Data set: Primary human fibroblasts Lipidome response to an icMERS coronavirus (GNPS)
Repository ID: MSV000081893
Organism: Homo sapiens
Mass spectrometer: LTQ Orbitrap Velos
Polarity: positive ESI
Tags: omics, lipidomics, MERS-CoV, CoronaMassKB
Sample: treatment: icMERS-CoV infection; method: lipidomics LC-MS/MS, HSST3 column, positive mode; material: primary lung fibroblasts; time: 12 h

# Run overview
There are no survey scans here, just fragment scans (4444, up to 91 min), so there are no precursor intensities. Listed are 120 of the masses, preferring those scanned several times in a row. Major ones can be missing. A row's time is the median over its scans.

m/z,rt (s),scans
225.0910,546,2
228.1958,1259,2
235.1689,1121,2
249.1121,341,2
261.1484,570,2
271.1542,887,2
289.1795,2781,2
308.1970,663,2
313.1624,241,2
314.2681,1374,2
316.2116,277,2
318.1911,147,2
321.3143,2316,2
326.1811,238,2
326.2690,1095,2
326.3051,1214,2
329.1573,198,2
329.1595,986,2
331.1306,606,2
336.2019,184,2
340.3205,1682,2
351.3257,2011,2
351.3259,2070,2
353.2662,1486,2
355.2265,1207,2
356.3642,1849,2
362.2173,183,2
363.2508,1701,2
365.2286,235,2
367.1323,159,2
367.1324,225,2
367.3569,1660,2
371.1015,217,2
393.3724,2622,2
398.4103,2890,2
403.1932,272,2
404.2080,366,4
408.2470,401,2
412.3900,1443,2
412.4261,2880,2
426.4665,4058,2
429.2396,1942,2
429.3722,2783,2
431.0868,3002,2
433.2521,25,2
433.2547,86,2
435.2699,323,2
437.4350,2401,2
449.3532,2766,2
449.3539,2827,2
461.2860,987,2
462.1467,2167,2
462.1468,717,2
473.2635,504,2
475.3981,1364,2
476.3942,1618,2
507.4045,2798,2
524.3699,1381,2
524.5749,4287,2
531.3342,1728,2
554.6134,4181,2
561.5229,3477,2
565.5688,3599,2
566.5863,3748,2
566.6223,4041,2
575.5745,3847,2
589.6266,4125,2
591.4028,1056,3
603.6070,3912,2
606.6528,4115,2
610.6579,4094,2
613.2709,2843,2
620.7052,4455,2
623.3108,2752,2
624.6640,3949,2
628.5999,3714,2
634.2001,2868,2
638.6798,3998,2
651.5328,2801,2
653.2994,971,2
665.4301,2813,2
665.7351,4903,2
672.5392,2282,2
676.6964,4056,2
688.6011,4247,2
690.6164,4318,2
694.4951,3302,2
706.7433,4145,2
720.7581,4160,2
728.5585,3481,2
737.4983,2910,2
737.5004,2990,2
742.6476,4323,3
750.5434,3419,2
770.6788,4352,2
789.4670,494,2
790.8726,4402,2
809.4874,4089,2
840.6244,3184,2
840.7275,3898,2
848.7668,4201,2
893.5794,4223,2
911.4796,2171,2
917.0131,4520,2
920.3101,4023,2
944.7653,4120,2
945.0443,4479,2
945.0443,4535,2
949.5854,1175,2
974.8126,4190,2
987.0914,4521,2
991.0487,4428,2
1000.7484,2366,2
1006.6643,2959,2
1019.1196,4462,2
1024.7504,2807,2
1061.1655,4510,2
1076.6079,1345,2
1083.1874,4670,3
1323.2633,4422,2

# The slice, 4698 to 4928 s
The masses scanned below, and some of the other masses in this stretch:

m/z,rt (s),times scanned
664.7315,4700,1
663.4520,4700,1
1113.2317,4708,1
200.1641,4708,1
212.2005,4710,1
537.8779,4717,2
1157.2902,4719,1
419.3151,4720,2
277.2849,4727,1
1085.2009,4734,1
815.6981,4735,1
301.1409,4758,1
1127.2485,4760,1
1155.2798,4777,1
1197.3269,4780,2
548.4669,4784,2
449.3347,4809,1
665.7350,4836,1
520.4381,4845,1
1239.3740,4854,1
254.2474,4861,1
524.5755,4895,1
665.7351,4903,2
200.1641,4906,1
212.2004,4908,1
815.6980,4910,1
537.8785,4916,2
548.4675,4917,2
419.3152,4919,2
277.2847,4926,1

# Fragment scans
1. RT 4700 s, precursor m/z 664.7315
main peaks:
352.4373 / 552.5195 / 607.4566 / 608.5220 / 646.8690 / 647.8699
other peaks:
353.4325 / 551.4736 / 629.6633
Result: Reads as inorganic or metal-containing ion. This scan alone may not settle the call.

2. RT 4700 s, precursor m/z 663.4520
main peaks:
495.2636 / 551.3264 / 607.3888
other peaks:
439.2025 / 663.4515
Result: Likely Tris(2,4-di-tert-butylphenyl)phosphate, CC(C)(C)c1ccc(OP(=O)(Oc2ccc(C(C)(C)C)cc2C(C)(C)C)Oc2ccc(C(C)(C)C)cc2C(C)(C)C)c(C(C)(C)C)c1 or a close isomer (C42H63O4P, [M+H]+).
Fragment ions:
- 495.2636 C30H40O4P+
- 551.3264 C34H48O4P+
- 607.3888 C38H56O4P+ loss of C4H8
- 663.4515 C42H64O4P+ precursor
Structure candidates for C42H63O4P [M+H]+, most likely first:
- Tris(2,4-di-tert-butylphenyl)phosphate, CC(C)(C)c1ccc(OP(=O)(Oc2ccc(C(C)(C)C)cc2C(C)(C)C)Oc2ccc(C(C)(C)C)cc2C(C)(C)C)c(C(C)(C)C)c1 (0.49)
- tris(3,5-ditert-butylphenyl) phosphate, CC(C)(C)c1cc(OP(=O)(Oc2cc(C(C)(C)C)cc(C(C)(C)C)c2)Oc2cc(C(C)(C)C)cc(C(C)(C)C)c2)cc(C(C)(C)C)c1 (0.04)
- not listed (0.47)

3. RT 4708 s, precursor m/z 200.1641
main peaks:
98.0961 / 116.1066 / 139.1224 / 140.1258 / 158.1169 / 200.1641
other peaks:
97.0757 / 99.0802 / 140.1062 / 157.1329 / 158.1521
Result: Ion C11H22NO2+, likely [M+H]+ of C11H21NO2; structure open.
Fragment ions:
- 98.0961 C6H12N+
- 116.1066 C6H14NO+ loss of C5H8O
- 140.1062 C8H14NO+ loss of C3H8O
- 158.1169 C8H16NO2+ loss of C3H6
- 200.1641 C11H22NO2+ precursor

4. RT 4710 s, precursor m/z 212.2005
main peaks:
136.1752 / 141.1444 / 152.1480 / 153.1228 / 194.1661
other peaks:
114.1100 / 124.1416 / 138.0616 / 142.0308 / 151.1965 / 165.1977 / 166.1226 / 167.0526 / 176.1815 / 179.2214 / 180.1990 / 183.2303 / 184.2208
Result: Tentative composition C13H26NO+. Some main peaks are unassigned, so the spectrum may be mixed.

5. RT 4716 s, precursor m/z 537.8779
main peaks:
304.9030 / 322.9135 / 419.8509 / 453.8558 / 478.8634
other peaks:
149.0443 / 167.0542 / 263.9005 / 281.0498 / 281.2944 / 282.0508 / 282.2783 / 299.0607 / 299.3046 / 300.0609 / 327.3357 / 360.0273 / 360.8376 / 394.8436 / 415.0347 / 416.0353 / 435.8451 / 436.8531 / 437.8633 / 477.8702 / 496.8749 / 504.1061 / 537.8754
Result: Reads as inorganic or metal-containing ion.

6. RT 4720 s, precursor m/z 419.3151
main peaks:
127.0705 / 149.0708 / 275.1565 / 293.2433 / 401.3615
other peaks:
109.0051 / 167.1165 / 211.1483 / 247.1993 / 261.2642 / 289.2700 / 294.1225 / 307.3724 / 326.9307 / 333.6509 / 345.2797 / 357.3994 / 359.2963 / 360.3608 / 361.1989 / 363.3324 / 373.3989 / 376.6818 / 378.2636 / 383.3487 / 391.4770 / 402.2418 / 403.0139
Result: Tentative composition C26H43O4+. This scan alone may not settle the call. Some main peaks are unassigned, so the spectrum may be mixed.

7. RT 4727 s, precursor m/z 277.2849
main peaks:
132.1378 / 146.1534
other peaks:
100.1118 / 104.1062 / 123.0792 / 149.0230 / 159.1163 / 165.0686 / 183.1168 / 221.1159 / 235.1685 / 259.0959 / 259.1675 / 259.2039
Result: Fragments with one fitting formula: 146.1534 C8H20NO+, 132.1378 C7H18NO+.

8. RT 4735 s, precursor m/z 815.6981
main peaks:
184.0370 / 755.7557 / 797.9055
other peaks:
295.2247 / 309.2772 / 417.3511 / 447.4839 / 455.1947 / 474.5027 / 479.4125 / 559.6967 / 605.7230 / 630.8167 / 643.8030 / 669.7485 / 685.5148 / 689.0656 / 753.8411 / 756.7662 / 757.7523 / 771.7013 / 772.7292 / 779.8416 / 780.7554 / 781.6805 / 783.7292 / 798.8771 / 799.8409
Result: A weak lead: SM 42:1;O2, C47H96N2O6P, [M]+.
Fragment ions:
- 184.0370 C4H11NO5P+

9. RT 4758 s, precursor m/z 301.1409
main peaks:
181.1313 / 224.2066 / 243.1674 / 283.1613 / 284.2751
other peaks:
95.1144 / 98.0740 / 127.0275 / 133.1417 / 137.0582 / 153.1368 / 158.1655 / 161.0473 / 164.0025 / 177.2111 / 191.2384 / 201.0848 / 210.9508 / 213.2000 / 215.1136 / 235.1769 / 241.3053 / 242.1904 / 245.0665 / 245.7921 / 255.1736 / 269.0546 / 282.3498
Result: Tentative composition C16H22NaO4+. The call may need more than this one scan.

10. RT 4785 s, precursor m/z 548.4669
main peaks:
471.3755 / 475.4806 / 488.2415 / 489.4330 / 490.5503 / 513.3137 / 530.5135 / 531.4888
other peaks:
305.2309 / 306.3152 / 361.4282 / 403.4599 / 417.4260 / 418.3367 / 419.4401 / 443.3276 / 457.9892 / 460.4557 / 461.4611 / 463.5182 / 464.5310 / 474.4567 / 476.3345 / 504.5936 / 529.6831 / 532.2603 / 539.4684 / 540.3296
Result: Tentative composition C34H62NO4+. This scan alone may not settle the call. Some main peaks are unassigned, so the spectrum may be mixed.

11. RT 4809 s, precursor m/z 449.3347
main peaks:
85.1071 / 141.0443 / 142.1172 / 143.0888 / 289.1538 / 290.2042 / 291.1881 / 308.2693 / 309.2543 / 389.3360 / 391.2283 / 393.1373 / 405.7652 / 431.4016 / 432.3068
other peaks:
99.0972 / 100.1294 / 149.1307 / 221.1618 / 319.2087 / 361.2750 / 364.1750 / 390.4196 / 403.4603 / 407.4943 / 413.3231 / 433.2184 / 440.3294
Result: Losses from the precursor: NH3 to 432.3068. Fragments with one fitting formula: 141.0443 C9H5N2+.

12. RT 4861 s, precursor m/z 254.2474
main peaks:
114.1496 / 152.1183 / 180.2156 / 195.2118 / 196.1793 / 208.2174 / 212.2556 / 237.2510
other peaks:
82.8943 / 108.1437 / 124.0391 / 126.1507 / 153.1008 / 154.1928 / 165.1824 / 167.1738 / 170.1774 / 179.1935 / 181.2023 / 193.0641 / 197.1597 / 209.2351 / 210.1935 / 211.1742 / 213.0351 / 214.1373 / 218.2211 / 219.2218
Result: Tentative composition C16H32NO+.

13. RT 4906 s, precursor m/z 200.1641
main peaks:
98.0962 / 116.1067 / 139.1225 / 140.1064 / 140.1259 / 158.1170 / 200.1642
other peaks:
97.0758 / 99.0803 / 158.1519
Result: Ion C11H22NO2+, likely [M+H]+ of C11H21NO2; structure open.
Fragment ions:
- 98.0962 C6H12N+
- 116.1067 C6H14NO+ loss of C5H8O
- 140.1064 C8H14NO+ loss of C3H8O
- 158.1170 C8H16NO2+ loss of C3H6
- 200.1642 C11H22NO2+ precursor

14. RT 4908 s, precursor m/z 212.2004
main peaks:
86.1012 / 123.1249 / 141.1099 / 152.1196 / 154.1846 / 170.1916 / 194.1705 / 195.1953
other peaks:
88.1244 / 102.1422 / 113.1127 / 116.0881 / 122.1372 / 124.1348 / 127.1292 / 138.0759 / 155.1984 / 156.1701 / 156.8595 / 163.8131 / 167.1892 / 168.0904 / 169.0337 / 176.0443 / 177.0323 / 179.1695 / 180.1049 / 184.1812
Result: Tentative composition C13H26NO+. Some main peaks are unassigned, so the spectrum may be mixed.

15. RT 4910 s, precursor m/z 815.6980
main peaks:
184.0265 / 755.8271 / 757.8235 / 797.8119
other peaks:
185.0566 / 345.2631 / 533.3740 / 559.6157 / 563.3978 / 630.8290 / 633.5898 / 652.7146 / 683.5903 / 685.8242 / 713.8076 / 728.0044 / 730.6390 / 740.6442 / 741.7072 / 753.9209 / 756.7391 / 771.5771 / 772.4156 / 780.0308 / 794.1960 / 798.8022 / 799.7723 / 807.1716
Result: Tentative composition C47H96N2O6P+.

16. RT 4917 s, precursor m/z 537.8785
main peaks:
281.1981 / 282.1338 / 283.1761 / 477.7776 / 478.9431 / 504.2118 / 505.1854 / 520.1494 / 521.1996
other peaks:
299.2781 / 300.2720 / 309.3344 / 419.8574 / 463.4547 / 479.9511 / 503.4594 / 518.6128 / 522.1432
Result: Reads as inorganic or metal-containing ion. This scan alone may not settle the call.

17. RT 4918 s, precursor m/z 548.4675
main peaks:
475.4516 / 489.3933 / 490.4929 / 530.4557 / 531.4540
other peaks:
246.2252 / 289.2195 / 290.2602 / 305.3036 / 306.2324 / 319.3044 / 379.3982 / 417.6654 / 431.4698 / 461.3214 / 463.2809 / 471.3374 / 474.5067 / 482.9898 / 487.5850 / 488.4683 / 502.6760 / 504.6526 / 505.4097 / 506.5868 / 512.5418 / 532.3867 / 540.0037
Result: The ion is C34H62NO4+.
Fragment ions:
- 475.4516 C32H59O2+ loss of C2H3NO2
- 489.3933 C31H53O4+ loss of C3H9N
- 530.4557 C34H60NO3+ loss of H2O

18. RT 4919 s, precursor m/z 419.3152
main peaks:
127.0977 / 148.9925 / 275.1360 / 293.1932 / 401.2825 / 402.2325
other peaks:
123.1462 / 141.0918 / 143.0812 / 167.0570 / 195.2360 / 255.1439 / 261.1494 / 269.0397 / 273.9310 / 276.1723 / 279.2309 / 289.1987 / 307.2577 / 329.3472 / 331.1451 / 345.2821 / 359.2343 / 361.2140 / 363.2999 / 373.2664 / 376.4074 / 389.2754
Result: Tentative composition C26H43O4+. This scan alone may not settle the call. Some main peaks are unassigned, so the spectrum may be mixed.

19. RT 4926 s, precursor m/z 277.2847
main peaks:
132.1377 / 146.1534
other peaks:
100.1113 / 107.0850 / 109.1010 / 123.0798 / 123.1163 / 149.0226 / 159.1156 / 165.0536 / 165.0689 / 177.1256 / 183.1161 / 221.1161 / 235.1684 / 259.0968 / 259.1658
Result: Fragments with one fitting formula: 146.1534 C8H20NO+, 132.1377 C7H18NO+.

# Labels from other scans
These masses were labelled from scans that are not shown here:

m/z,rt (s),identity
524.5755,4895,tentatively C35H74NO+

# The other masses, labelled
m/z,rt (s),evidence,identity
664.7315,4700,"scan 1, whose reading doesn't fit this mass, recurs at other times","unlabelled (perhaps background, or a peak's tail)"
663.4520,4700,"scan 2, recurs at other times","likely Tris(2,4-di-tert-butylphenyl)phosphate or an isomer, C42H63O4P [M+H]+, usually a lab contaminant (perhaps background, or a peak's tail)"
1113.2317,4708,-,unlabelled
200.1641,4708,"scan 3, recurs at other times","probably C11H21NO2 [M+H]+ (perhaps background, or a peak's tail)"
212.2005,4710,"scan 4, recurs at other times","tentatively C13H26NO+ (the spectrum may be mixed) (perhaps background, or a peak's tail)"
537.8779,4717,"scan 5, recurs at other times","probably an inorganic or metal-containing ion (perhaps background, or a peak's tail)"
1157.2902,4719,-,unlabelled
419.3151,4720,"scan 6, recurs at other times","tentatively C26H43O4+ (the spectrum may be mixed) (perhaps background, or a peak's tail)"
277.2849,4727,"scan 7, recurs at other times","unlabelled (perhaps background, or a peak's tail)"
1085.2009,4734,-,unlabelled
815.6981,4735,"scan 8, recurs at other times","tentatively SM 42:1;O2, C47H96N2O6P [M]+ (perhaps background, or a peak's tail)"
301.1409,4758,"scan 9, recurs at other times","tentatively C16H22NaO4+ (perhaps background, or a peak's tail)"
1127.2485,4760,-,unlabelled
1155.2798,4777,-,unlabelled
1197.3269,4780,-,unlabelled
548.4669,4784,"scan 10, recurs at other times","tentatively C34H62NO4+ (the spectrum may be mixed) (perhaps background, or a peak's tail)"
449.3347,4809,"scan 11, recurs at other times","unlabelled (perhaps background, or a peak's tail)"
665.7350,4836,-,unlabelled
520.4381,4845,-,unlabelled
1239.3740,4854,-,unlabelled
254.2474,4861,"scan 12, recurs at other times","tentatively C16H32NO+ (perhaps background, or a peak's tail)"
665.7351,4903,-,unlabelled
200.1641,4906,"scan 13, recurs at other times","probably C11H21NO2 [M+H]+ (perhaps background, or a peak's tail)"
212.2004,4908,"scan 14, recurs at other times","tentatively C13H26NO+ (the spectrum may be mixed) (perhaps background, or a peak's tail)"
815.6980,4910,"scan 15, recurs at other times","tentatively C47H96N2O6P+ (perhaps background, or a peak's tail)"
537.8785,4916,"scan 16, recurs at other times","probably an inorganic or metal-containing ion (perhaps background, or a peak's tail)"
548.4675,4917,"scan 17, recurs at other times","C34H62NO4+ (perhaps background, or a peak's tail)"
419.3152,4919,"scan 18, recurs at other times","tentatively C26H43O4+ (the spectrum may be mixed) (perhaps background, or a peak's tail)"
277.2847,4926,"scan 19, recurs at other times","unlabelled (perhaps background, or a peak's tail)"